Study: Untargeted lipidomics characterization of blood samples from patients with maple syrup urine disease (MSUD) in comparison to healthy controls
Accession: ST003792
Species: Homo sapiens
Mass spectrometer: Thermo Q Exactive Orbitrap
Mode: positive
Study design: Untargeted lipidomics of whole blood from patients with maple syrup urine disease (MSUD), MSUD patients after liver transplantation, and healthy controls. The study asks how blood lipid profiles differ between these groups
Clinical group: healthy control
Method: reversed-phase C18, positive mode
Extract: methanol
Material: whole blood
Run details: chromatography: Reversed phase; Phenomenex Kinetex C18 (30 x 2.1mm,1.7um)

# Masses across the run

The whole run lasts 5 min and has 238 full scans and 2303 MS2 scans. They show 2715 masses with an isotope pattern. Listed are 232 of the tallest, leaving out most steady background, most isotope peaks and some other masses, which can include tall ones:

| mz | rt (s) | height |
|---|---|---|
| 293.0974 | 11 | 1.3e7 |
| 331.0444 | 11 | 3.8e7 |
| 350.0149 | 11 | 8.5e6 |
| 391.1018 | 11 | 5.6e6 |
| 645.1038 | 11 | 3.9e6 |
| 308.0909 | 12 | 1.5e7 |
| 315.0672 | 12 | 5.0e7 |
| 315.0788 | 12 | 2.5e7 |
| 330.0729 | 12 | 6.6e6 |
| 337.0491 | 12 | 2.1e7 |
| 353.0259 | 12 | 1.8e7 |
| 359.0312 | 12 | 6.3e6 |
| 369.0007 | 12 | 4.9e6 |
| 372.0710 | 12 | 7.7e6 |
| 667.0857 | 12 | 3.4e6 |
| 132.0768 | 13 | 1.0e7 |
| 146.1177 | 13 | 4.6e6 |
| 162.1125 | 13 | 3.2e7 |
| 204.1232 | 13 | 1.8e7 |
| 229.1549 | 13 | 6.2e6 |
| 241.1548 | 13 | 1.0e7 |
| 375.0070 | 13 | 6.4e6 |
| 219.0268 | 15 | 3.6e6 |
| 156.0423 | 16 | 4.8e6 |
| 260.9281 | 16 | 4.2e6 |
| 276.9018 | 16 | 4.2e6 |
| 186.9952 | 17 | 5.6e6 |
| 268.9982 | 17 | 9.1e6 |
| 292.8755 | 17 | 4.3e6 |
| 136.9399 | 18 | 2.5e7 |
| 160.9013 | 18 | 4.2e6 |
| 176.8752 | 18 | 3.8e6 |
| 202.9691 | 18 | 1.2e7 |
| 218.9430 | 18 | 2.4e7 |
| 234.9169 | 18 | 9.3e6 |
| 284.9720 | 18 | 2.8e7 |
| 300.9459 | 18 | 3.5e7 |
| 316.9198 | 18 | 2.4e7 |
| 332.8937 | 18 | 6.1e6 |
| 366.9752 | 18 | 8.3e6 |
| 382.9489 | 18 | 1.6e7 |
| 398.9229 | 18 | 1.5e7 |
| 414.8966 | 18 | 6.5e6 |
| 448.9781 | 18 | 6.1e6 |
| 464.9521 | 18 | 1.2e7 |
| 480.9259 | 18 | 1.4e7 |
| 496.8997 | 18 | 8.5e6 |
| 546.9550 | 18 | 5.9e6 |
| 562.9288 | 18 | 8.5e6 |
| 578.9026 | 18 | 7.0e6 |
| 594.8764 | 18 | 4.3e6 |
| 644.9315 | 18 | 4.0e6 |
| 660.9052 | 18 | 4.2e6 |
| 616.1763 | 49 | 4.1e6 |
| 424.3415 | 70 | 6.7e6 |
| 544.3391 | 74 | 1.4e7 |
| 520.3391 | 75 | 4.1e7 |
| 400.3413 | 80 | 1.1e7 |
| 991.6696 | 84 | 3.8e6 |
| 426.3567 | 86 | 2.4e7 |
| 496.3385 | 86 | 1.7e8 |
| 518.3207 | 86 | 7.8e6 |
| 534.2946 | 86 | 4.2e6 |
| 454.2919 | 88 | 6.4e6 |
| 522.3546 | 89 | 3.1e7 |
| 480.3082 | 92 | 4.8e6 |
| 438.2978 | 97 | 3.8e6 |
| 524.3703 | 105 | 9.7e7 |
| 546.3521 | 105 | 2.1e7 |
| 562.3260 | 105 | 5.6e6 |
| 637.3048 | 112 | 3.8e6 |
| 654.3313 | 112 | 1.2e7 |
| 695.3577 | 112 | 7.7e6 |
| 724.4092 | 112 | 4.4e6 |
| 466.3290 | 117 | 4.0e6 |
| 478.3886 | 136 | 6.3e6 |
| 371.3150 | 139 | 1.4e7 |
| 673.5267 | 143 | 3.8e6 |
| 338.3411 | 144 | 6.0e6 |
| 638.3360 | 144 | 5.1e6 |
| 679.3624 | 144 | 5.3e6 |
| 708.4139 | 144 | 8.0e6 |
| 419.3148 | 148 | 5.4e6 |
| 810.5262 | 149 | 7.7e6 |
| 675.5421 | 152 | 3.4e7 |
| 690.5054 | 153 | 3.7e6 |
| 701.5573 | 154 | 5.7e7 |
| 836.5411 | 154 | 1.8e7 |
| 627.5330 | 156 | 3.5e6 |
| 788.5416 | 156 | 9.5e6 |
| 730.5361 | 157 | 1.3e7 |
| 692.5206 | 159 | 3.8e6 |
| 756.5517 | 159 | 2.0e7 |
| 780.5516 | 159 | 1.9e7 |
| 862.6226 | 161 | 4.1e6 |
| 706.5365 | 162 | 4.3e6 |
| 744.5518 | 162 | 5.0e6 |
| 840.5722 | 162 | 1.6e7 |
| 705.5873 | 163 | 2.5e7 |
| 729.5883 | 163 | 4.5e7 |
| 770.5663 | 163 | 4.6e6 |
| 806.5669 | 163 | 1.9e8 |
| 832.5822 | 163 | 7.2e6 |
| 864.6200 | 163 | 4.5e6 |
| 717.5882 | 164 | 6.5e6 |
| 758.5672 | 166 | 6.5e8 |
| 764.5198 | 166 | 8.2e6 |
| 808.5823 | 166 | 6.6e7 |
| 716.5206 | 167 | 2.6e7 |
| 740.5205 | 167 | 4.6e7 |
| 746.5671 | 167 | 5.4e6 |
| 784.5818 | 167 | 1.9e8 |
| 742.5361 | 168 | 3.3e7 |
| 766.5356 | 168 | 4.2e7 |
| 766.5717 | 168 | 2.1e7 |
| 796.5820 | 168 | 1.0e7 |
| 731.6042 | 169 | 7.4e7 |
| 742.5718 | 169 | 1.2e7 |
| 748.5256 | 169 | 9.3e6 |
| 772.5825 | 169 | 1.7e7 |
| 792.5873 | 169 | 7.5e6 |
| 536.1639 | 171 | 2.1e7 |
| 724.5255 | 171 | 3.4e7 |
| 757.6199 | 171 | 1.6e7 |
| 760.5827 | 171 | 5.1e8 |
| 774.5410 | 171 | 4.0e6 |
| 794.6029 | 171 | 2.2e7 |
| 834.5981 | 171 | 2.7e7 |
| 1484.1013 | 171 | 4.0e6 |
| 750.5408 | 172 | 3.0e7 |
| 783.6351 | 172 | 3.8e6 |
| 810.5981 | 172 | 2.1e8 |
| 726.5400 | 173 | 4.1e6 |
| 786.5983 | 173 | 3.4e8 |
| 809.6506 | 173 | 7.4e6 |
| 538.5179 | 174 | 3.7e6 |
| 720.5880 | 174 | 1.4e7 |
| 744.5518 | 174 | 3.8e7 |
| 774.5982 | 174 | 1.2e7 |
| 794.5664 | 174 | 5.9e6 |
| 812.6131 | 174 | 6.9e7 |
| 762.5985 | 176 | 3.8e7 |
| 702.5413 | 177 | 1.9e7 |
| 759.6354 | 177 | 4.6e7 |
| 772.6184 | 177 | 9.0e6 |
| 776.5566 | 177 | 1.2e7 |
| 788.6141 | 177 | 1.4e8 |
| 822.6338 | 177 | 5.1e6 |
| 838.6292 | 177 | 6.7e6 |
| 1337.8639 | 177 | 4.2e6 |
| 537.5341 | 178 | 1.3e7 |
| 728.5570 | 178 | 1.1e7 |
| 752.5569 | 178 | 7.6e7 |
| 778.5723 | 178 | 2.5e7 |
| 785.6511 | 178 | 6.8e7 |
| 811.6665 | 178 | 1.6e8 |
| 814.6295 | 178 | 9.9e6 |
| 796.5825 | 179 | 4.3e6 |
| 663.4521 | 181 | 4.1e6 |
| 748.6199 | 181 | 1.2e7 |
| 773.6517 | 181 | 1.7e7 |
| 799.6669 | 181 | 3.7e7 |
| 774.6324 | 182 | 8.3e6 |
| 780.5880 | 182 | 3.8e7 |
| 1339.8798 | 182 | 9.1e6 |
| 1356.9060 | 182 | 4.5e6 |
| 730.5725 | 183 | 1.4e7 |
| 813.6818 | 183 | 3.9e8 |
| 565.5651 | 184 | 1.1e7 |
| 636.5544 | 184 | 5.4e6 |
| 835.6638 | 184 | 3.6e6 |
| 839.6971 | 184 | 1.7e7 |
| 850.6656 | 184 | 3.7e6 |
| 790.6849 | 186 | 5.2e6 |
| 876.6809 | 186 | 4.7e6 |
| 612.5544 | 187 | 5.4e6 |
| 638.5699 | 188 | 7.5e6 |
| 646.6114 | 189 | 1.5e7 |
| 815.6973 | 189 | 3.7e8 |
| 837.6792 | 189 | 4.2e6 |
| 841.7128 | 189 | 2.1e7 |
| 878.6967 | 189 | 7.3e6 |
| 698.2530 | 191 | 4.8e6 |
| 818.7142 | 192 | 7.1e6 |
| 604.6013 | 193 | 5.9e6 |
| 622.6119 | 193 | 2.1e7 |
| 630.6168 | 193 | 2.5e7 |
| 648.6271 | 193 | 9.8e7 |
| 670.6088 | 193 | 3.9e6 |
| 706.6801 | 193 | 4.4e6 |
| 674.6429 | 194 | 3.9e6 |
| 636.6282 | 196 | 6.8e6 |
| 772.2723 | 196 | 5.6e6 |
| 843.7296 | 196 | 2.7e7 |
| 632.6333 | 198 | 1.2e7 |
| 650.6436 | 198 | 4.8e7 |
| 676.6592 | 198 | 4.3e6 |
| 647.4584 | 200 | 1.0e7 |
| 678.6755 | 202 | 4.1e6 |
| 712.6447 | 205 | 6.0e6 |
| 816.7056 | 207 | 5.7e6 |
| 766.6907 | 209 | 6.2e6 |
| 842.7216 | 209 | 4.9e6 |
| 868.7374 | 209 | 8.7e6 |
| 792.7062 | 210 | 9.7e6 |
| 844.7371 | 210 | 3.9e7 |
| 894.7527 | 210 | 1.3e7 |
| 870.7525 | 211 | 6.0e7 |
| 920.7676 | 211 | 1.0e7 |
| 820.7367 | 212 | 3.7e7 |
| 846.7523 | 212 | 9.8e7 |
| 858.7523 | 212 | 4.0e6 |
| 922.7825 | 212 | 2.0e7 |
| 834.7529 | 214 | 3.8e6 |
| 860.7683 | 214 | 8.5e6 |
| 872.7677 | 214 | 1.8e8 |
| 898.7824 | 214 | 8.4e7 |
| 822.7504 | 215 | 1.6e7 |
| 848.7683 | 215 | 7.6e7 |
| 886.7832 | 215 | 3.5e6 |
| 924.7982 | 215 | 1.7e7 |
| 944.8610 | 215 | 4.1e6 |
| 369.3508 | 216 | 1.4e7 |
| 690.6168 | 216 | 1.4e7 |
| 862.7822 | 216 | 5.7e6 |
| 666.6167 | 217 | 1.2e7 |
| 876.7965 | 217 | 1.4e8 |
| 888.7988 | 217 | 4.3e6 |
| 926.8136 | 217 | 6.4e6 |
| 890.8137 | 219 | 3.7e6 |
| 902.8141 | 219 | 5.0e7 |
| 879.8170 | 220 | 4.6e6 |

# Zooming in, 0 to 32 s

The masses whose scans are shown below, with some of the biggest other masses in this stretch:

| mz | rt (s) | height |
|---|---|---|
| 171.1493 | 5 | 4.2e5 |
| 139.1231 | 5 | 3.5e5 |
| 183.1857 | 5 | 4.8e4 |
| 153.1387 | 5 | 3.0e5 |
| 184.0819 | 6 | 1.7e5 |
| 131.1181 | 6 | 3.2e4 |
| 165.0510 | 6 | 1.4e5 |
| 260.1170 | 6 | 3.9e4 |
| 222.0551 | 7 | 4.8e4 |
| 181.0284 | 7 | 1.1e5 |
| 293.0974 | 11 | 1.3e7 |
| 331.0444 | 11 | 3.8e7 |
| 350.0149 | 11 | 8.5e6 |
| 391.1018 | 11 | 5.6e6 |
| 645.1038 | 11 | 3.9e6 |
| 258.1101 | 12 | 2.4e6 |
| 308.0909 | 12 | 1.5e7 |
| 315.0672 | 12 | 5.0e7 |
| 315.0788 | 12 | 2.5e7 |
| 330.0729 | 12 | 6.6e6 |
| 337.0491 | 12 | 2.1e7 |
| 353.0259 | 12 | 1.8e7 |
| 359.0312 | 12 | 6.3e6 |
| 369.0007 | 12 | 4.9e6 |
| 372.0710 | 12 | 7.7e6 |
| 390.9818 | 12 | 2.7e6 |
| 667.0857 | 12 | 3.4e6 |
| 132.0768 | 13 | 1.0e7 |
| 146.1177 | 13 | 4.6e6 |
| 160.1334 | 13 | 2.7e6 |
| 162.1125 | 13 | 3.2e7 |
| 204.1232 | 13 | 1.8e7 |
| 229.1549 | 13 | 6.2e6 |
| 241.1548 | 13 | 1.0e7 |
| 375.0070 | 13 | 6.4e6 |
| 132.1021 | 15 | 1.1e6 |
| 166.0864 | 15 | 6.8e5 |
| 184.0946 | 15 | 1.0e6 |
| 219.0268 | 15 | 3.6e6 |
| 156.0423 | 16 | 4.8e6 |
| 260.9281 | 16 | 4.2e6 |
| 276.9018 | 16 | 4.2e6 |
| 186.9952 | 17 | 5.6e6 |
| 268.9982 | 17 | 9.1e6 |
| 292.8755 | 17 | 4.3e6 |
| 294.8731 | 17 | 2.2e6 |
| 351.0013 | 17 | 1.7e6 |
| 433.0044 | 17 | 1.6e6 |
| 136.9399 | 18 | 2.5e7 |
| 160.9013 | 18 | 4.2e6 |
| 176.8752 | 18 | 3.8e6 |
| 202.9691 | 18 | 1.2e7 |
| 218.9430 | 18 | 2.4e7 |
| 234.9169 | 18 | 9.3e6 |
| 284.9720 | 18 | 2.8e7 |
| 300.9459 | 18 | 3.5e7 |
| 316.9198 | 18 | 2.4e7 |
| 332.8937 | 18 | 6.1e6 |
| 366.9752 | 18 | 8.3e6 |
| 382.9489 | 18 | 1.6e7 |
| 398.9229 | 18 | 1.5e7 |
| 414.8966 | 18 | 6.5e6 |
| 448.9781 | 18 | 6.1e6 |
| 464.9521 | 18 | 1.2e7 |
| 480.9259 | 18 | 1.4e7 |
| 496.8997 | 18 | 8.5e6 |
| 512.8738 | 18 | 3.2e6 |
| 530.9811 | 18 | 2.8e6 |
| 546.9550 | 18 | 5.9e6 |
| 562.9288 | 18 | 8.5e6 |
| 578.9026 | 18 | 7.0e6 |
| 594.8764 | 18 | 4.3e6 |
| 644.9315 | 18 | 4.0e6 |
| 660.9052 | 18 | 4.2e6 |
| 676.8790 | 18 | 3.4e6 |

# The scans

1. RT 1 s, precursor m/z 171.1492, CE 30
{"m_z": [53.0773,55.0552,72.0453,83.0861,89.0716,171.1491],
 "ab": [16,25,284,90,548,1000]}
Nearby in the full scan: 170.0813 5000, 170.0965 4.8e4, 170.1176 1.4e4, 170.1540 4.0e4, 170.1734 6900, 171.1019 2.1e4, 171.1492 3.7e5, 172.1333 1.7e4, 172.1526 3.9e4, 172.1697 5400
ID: Ion C9H19N2O+, likely [M+H]+ of C9H18N2O; structure open. Confidence 0.91.
Possible structures for C9H18N2O [M+H]+ (probability):
  0.28 3-Cyclohexyl-1,1-dimethylurea, CN(C)C(=O)NC1CCCCC1
  0.72 something else

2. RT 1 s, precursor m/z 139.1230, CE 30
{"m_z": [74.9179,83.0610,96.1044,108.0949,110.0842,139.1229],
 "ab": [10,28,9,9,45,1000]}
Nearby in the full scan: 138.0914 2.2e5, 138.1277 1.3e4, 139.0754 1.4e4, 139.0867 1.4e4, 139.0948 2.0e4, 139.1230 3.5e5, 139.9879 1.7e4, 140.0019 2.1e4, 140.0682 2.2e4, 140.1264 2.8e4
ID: Neutral losses: C4H8 to 83.0610. Ion formula C8H15N2+; adduct and structure open. Confidence 0.97.

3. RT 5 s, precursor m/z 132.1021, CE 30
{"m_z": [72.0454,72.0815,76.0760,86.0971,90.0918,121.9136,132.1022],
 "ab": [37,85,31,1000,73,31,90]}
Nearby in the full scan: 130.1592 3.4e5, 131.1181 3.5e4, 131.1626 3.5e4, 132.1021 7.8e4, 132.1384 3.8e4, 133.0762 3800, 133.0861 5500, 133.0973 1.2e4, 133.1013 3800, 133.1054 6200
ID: Ion C6H14NO2+, likely [M+H]+ of C6H13NO2; structure open. Confidence 0.99. Class: Carboxylic acids and derivatives.
Possible structures for C6H13NO2 [M+H]+ (probability):
  0.27 Leucine, CC(C)CC(N)C(=O)O
  0.15 Isoleucine, CCC(C)C(N)C(=O)O
  0.58 something else

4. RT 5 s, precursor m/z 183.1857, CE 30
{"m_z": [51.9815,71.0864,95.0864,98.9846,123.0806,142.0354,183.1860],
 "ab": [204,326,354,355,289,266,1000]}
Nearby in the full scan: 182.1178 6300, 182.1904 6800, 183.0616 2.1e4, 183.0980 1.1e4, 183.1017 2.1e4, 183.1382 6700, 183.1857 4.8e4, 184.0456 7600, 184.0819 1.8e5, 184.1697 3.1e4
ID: Best ion formula, uncertain: C11H23N2+. A better scan would help confirm this. The spectrum may be mixed.

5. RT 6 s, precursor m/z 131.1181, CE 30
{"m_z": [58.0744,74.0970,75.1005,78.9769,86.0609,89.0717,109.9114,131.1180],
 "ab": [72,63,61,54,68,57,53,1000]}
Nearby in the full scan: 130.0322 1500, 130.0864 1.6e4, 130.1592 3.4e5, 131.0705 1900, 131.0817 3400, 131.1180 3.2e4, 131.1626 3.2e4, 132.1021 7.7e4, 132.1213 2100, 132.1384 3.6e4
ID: Neutral losses: C3H6 to 89.0717, C2H7N to 86.0609. Fragment formulas: 89.0717 C3H9N2O+, 86.0609 C4H8NO+, 74.0970 C4H12N+. Best ion formula, uncertain: C6H15N2O+. The spectrum may be mixed.

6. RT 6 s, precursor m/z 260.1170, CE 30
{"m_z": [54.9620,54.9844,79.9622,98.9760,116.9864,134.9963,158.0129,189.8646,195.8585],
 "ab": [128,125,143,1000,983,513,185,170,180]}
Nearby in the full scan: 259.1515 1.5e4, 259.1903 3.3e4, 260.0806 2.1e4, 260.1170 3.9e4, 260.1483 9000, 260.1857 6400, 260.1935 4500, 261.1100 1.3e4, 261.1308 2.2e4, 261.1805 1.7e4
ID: Likely calcium adduct ion: CaC10H22NO4+. Confidence 0.93. The spectrum may be mixed.

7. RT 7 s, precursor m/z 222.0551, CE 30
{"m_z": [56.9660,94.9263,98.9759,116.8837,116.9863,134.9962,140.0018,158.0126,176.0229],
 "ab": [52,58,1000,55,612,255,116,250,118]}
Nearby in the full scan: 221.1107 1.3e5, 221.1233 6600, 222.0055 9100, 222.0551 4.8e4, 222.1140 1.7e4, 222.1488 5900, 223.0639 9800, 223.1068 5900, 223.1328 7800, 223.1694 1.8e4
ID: Likely calcium adduct ion: CaC8H12N3O2+. Confidence 0.70.

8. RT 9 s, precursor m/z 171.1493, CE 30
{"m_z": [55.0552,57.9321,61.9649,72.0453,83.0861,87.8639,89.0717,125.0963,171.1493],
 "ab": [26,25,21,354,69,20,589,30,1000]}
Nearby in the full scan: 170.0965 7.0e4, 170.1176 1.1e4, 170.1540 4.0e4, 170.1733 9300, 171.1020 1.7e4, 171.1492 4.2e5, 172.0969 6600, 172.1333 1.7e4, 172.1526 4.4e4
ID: Ion C9H19N2O+, likely [M+H]+ of C9H18N2O; structure open. Confidence 0.90.
Possible structures for C9H18N2O [M+H]+ (probability):
  0.28 3-Cyclohexyl-1,1-dimethylurea, CN(C)C(=O)NC1CCCCC1
  0.72 something else

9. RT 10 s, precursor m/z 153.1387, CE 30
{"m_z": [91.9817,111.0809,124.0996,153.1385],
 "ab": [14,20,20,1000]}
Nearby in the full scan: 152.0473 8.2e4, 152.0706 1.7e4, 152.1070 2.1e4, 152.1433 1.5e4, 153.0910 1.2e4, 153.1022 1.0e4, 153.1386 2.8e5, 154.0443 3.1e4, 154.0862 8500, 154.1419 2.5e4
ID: Ion formula C9H17N2+; adduct and structure open. A better scan would help confirm this.

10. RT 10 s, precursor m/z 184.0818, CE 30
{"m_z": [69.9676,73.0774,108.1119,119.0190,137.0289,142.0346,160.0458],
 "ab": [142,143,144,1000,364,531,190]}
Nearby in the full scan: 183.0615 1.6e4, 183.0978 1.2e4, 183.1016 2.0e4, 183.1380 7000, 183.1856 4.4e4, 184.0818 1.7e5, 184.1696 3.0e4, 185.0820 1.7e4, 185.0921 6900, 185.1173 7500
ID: Likely magnesium adduct ion: MgC7H14NO3+. Confidence 0.67.

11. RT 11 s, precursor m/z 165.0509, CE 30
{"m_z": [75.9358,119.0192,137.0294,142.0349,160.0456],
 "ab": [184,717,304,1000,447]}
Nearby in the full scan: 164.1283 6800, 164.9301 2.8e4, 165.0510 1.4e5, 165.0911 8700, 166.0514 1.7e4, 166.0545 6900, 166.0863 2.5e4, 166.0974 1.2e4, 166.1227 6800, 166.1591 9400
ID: Likely magnesium adduct ion: MgC6H9N2O2+. Confidence 0.76.

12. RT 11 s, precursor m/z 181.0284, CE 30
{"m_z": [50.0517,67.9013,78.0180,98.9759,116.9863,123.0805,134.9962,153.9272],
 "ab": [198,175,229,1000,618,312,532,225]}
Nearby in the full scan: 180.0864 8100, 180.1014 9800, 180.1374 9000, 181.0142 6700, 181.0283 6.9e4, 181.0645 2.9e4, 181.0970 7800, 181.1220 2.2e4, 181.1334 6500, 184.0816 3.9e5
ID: Reads as inorganic or metal-containing ion. Confidence 0.80. The spectrum may be mixed.

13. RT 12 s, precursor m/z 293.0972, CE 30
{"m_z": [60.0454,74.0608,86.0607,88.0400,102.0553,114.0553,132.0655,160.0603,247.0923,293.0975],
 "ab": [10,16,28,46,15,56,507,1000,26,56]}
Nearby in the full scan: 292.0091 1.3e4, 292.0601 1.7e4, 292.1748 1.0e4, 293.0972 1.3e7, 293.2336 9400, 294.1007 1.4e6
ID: EDTA, C10H16N2O8, [M+H]+, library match (level 2). SMILES O=C(O)CN(CCN(CC(=O)O)CC(=O)O)CC(=O)O

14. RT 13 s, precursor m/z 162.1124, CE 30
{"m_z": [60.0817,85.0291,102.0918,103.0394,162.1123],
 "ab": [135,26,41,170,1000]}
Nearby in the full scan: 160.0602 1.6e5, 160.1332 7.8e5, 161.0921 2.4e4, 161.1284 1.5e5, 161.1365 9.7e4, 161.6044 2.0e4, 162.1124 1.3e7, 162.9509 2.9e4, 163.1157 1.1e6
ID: Ion formula C7H16NO3+; adduct and structure open. Confidence 1.00.

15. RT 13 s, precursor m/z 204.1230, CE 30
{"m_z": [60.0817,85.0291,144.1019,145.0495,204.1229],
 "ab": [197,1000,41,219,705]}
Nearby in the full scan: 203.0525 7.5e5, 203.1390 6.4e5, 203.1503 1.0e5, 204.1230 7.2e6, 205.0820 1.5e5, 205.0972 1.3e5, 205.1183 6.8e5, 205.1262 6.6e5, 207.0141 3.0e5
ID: Ion formula C9H18NO4+; adduct and structure open. Confidence 1.00. Class: Carboxylic acids and derivatives.

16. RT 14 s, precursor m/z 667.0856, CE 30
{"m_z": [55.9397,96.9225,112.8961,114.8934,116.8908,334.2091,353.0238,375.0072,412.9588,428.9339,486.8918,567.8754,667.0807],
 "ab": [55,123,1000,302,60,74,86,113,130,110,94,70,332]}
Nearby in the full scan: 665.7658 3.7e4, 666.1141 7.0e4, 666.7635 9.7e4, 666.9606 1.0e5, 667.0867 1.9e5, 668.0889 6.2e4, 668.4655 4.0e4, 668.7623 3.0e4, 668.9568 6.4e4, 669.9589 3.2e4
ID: Reads as inorganic or metal-containing ion. Confidence 0.65. The spectrum may be mixed.

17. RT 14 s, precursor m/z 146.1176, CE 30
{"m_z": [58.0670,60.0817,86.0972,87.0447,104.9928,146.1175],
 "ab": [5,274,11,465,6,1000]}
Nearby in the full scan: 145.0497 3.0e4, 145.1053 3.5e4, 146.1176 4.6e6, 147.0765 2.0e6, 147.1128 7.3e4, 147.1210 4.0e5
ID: Neutral losses: C3H9N to 87.0447. Fragment formulas: 87.0447 C4H7O2+, 60.0817 C3H10N+. [M]+ of C7H16NO2; best candidate, uncertain: Deoxycarnitine, C[N+](C)(C)CCCC(=O)O. Confidence 0.67.
Possible structures for C7H16NO2 [M]+ (probability):
  0.67 Deoxycarnitine, C[N+](C)(C)CCCC(=O)O
  0.16 Acetylcholine, CC(=O)OCC[N+](C)(C)C
  0.17 something else

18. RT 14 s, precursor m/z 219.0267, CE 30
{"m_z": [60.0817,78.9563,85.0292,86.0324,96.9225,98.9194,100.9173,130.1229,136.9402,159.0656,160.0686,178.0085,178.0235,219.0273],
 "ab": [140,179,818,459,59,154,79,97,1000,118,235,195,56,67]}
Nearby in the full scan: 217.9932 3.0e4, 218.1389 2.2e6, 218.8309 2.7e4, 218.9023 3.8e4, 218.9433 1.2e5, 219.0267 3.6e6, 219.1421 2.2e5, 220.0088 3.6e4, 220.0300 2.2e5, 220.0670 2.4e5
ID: Not annotated.

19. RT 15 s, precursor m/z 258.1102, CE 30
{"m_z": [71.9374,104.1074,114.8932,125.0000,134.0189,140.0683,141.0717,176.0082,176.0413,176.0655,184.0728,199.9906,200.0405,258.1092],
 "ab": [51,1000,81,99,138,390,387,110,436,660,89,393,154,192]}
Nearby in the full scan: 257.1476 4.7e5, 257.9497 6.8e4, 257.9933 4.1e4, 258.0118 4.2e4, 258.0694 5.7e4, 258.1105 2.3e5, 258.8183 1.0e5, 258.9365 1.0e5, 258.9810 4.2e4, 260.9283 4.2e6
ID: Ion formula C8H21NO6P+; adduct and structure open. A better scan would help confirm this. Much of the strong signal is not assigned to this ion. The spectrum may be mixed.

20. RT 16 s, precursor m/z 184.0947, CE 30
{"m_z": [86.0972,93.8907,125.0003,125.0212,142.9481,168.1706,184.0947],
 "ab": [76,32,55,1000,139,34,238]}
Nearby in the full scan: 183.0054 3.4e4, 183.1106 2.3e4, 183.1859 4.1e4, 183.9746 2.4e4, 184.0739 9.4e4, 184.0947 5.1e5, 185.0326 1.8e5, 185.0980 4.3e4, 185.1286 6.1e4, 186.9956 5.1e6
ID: Neutral losses: C3H9N to 125.0212. [M+Na]+ of C7H15NO3; best candidate, uncertain: Carnitine, C[N+](C)(C)CC(O)CC(=O)O. Confidence 0.64.
Possible structures for C7H16NO3 [M+Na]+ (probability):
  0.64 Carnitine, C[N+](C)(C)CC(O)CC(=O)O
  0.36 something else

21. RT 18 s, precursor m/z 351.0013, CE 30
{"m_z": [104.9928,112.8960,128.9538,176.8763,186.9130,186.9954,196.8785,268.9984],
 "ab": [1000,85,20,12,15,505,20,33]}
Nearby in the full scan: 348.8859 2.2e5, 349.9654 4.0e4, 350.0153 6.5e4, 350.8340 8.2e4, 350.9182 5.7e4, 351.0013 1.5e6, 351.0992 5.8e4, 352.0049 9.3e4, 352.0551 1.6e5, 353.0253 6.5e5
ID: Likely salt cluster ion: C8H12O8Na5+. Confidence 0.97.

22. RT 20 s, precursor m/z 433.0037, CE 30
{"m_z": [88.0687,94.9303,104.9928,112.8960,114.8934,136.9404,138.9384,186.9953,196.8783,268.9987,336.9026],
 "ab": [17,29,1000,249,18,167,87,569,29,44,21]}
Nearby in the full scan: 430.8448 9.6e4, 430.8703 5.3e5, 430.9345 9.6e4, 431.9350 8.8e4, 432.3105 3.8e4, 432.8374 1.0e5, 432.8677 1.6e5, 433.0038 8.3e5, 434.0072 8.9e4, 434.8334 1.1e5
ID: Likely salt cluster ion: C10H15O10Na6+. Confidence 0.87.

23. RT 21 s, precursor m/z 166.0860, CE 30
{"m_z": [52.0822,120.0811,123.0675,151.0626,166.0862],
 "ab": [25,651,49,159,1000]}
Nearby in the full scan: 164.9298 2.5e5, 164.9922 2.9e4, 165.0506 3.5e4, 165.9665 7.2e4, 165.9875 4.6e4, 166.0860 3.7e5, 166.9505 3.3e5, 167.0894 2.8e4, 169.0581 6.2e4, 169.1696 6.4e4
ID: Neutral losses: CH2O2 to 120.0811. Ion C9H12NO2+, likely [M+H]+ of C9H11NO2; structure open. Confidence 0.77.
Possible structures for C9H11NO2 [M+H]+ (probability):
  0.11 Phenylalanine, NC(Cc1ccccc1)C(=O)O
  0.89 something else

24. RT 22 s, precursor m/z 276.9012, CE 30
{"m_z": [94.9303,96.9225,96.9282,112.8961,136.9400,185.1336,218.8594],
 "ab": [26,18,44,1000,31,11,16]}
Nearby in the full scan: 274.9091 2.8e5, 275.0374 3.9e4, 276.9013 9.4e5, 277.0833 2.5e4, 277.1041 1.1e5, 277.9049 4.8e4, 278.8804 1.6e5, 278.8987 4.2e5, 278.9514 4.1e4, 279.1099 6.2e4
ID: Likely salt cluster ion: C4H6O4ClNa2K2+. Confidence 0.95.

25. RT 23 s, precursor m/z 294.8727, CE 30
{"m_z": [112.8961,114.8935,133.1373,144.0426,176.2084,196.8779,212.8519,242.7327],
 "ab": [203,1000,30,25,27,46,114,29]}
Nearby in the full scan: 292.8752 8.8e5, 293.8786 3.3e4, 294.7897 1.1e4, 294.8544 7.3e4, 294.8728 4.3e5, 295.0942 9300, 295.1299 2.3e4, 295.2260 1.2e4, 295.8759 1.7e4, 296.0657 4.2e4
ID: Reads as inorganic or metal-containing ion. Confidence 0.80.

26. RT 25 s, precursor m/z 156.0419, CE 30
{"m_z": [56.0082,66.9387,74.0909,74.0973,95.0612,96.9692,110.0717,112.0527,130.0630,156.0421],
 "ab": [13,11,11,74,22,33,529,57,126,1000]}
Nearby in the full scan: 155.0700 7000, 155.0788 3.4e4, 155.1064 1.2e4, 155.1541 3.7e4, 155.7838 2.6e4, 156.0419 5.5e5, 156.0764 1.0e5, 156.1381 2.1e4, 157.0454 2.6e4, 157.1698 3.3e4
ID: Neutral losses: CO2 to 112.0527.

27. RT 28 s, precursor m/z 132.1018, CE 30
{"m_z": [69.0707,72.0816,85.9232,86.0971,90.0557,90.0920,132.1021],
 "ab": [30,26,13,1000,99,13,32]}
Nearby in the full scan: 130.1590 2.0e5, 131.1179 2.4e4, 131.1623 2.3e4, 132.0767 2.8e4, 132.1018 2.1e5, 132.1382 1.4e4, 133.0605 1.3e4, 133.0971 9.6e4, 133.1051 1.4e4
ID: Ion C6H14NO2+, likely [M+H]+ of C6H13NO2; structure open. Confidence 0.97. Class: Carboxylic acids and derivatives.
Possible structures for C6H13NO2 [M+H]+ (probability):
  0.26 Leucine, CC(C)CC(N)C(=O)O
  0.15 Isoleucine, CCC(C)C(N)C(=O)O
  0.59 something else

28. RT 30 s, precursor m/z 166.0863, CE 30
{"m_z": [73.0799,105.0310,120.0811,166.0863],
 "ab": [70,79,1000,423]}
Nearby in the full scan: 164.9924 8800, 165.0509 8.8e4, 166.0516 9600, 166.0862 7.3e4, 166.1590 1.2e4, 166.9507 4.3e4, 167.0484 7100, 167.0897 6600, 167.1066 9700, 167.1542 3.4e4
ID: Neutral losses: CH2O2 to 120.0811. Ion C9H12NO2+, likely [M+H]+ of C9H11NO2; structure open. Confidence 0.77.
Possible structures for C9H11NO2 [M+H]+ (probability):
  0.11 Phenylalanine, NC(Cc1ccccc1)C(=O)O
  0.89 something else

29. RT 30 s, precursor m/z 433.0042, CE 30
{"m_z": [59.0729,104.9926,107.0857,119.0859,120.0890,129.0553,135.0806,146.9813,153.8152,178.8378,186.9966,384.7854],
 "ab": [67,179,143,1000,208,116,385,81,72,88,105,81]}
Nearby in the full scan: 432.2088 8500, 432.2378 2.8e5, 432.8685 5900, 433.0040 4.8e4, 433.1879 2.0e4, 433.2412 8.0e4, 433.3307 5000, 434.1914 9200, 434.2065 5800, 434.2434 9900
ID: Likely salt cluster ion: C10H15O10Na6+. A better scan would help confirm this. Confidence 0.85. The spectrum may be mixed.

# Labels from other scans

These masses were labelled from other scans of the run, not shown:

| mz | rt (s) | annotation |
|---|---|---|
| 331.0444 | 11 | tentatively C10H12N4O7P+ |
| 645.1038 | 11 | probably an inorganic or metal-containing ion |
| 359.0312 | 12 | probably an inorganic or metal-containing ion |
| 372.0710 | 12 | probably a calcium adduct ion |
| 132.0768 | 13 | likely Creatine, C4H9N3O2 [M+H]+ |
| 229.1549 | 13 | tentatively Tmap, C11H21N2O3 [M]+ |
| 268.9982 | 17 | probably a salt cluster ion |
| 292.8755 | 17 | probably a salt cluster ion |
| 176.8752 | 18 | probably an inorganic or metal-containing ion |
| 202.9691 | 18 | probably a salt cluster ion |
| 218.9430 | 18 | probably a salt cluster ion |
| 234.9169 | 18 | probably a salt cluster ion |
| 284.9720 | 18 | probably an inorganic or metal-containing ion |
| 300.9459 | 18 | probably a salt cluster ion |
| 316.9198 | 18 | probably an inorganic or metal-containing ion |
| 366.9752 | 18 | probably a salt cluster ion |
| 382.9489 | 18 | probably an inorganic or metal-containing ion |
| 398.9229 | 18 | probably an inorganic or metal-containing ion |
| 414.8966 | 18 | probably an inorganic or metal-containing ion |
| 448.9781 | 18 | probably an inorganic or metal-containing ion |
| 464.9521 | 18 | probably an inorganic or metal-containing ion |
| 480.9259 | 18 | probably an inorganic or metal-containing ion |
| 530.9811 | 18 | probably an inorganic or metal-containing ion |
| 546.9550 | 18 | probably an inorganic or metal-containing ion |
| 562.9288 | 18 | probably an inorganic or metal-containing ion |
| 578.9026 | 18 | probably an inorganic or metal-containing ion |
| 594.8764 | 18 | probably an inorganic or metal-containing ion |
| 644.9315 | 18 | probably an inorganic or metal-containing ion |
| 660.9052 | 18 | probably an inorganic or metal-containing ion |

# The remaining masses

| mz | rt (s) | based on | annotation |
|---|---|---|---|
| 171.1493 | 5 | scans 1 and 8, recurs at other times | probably C9H18N2O [M+H]+ (perhaps background, or a peak's tail) |
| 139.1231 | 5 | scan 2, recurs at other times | C8H15N2+ (perhaps background, or a peak's tail) |
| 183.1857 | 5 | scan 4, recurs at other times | tentatively C11H23N2+ (the spectrum may be mixed) (perhaps background, or a peak's tail) |
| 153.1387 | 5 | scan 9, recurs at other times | probably C9H17N2+ (perhaps background, or a peak's tail) |
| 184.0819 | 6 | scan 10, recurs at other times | probably a magnesium adduct ion (perhaps background, or a peak's tail) |
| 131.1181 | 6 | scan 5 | tentatively C6H15N2O+ (the spectrum may be mixed) |
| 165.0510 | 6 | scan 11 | probably a magnesium adduct ion |
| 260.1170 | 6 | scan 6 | probably a calcium adduct ion |
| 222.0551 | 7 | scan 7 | probably a calcium adduct ion |
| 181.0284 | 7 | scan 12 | probably an inorganic or metal-containing ion |
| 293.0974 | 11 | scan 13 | putatively EDTA, C10H16N2O8 [M+H]+, usually a lab contaminant |
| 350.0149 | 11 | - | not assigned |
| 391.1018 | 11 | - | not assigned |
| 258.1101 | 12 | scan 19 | probably C8H21NO6P+ (the spectrum may be mixed) |
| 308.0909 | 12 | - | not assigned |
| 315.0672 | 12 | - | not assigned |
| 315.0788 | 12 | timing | probably [M+Na]+ of the molecule that gives 293.0974 (putatively EDTA), usually a lab contaminant |
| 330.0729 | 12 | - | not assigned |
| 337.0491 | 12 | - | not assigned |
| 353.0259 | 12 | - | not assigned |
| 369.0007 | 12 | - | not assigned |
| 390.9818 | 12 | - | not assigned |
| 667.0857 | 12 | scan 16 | probably an inorganic or metal-containing ion |
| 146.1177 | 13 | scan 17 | tentatively Deoxycarnitine, C7H16NO2 [M]+ |
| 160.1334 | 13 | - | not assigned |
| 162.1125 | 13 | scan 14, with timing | probably [M+H]+ of the molecule that gives 184.0946 (tentatively Carnitine) |
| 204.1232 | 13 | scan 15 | C9H18NO4+ |
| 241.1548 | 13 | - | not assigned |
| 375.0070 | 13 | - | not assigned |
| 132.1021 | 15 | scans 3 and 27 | probably C6H13NO2 [M+H]+ |
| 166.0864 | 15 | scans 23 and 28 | probably C9H11NO2 [M+H]+ |
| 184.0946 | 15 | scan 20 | tentatively Carnitine, C7H15NO3 [M+Na]+ |
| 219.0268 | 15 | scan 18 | not assigned |
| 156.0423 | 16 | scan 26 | not assigned |
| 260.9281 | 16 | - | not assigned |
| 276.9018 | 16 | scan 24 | probably a salt cluster ion |
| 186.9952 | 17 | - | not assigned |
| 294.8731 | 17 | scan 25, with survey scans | probably an isotope peak of 292.8755 |
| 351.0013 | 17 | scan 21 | probably a salt cluster ion |
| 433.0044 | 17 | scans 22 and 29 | probably a salt cluster ion |
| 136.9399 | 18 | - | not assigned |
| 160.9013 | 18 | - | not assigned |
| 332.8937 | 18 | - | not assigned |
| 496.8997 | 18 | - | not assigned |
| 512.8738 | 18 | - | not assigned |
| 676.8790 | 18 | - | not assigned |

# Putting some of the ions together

- At 11 s, 2 masses probably come from one molecule, putatively EDTA (C10H16N2O8), usually a lab contaminant: 293.0974 [M+H]+ and 315.0788 [M+Na]+.
- At 15 s, 2 masses probably come from one molecule, tentatively Carnitine (C7H15NO3): 184.0946 [M+Na]+ and 162.1125 [M+H]+.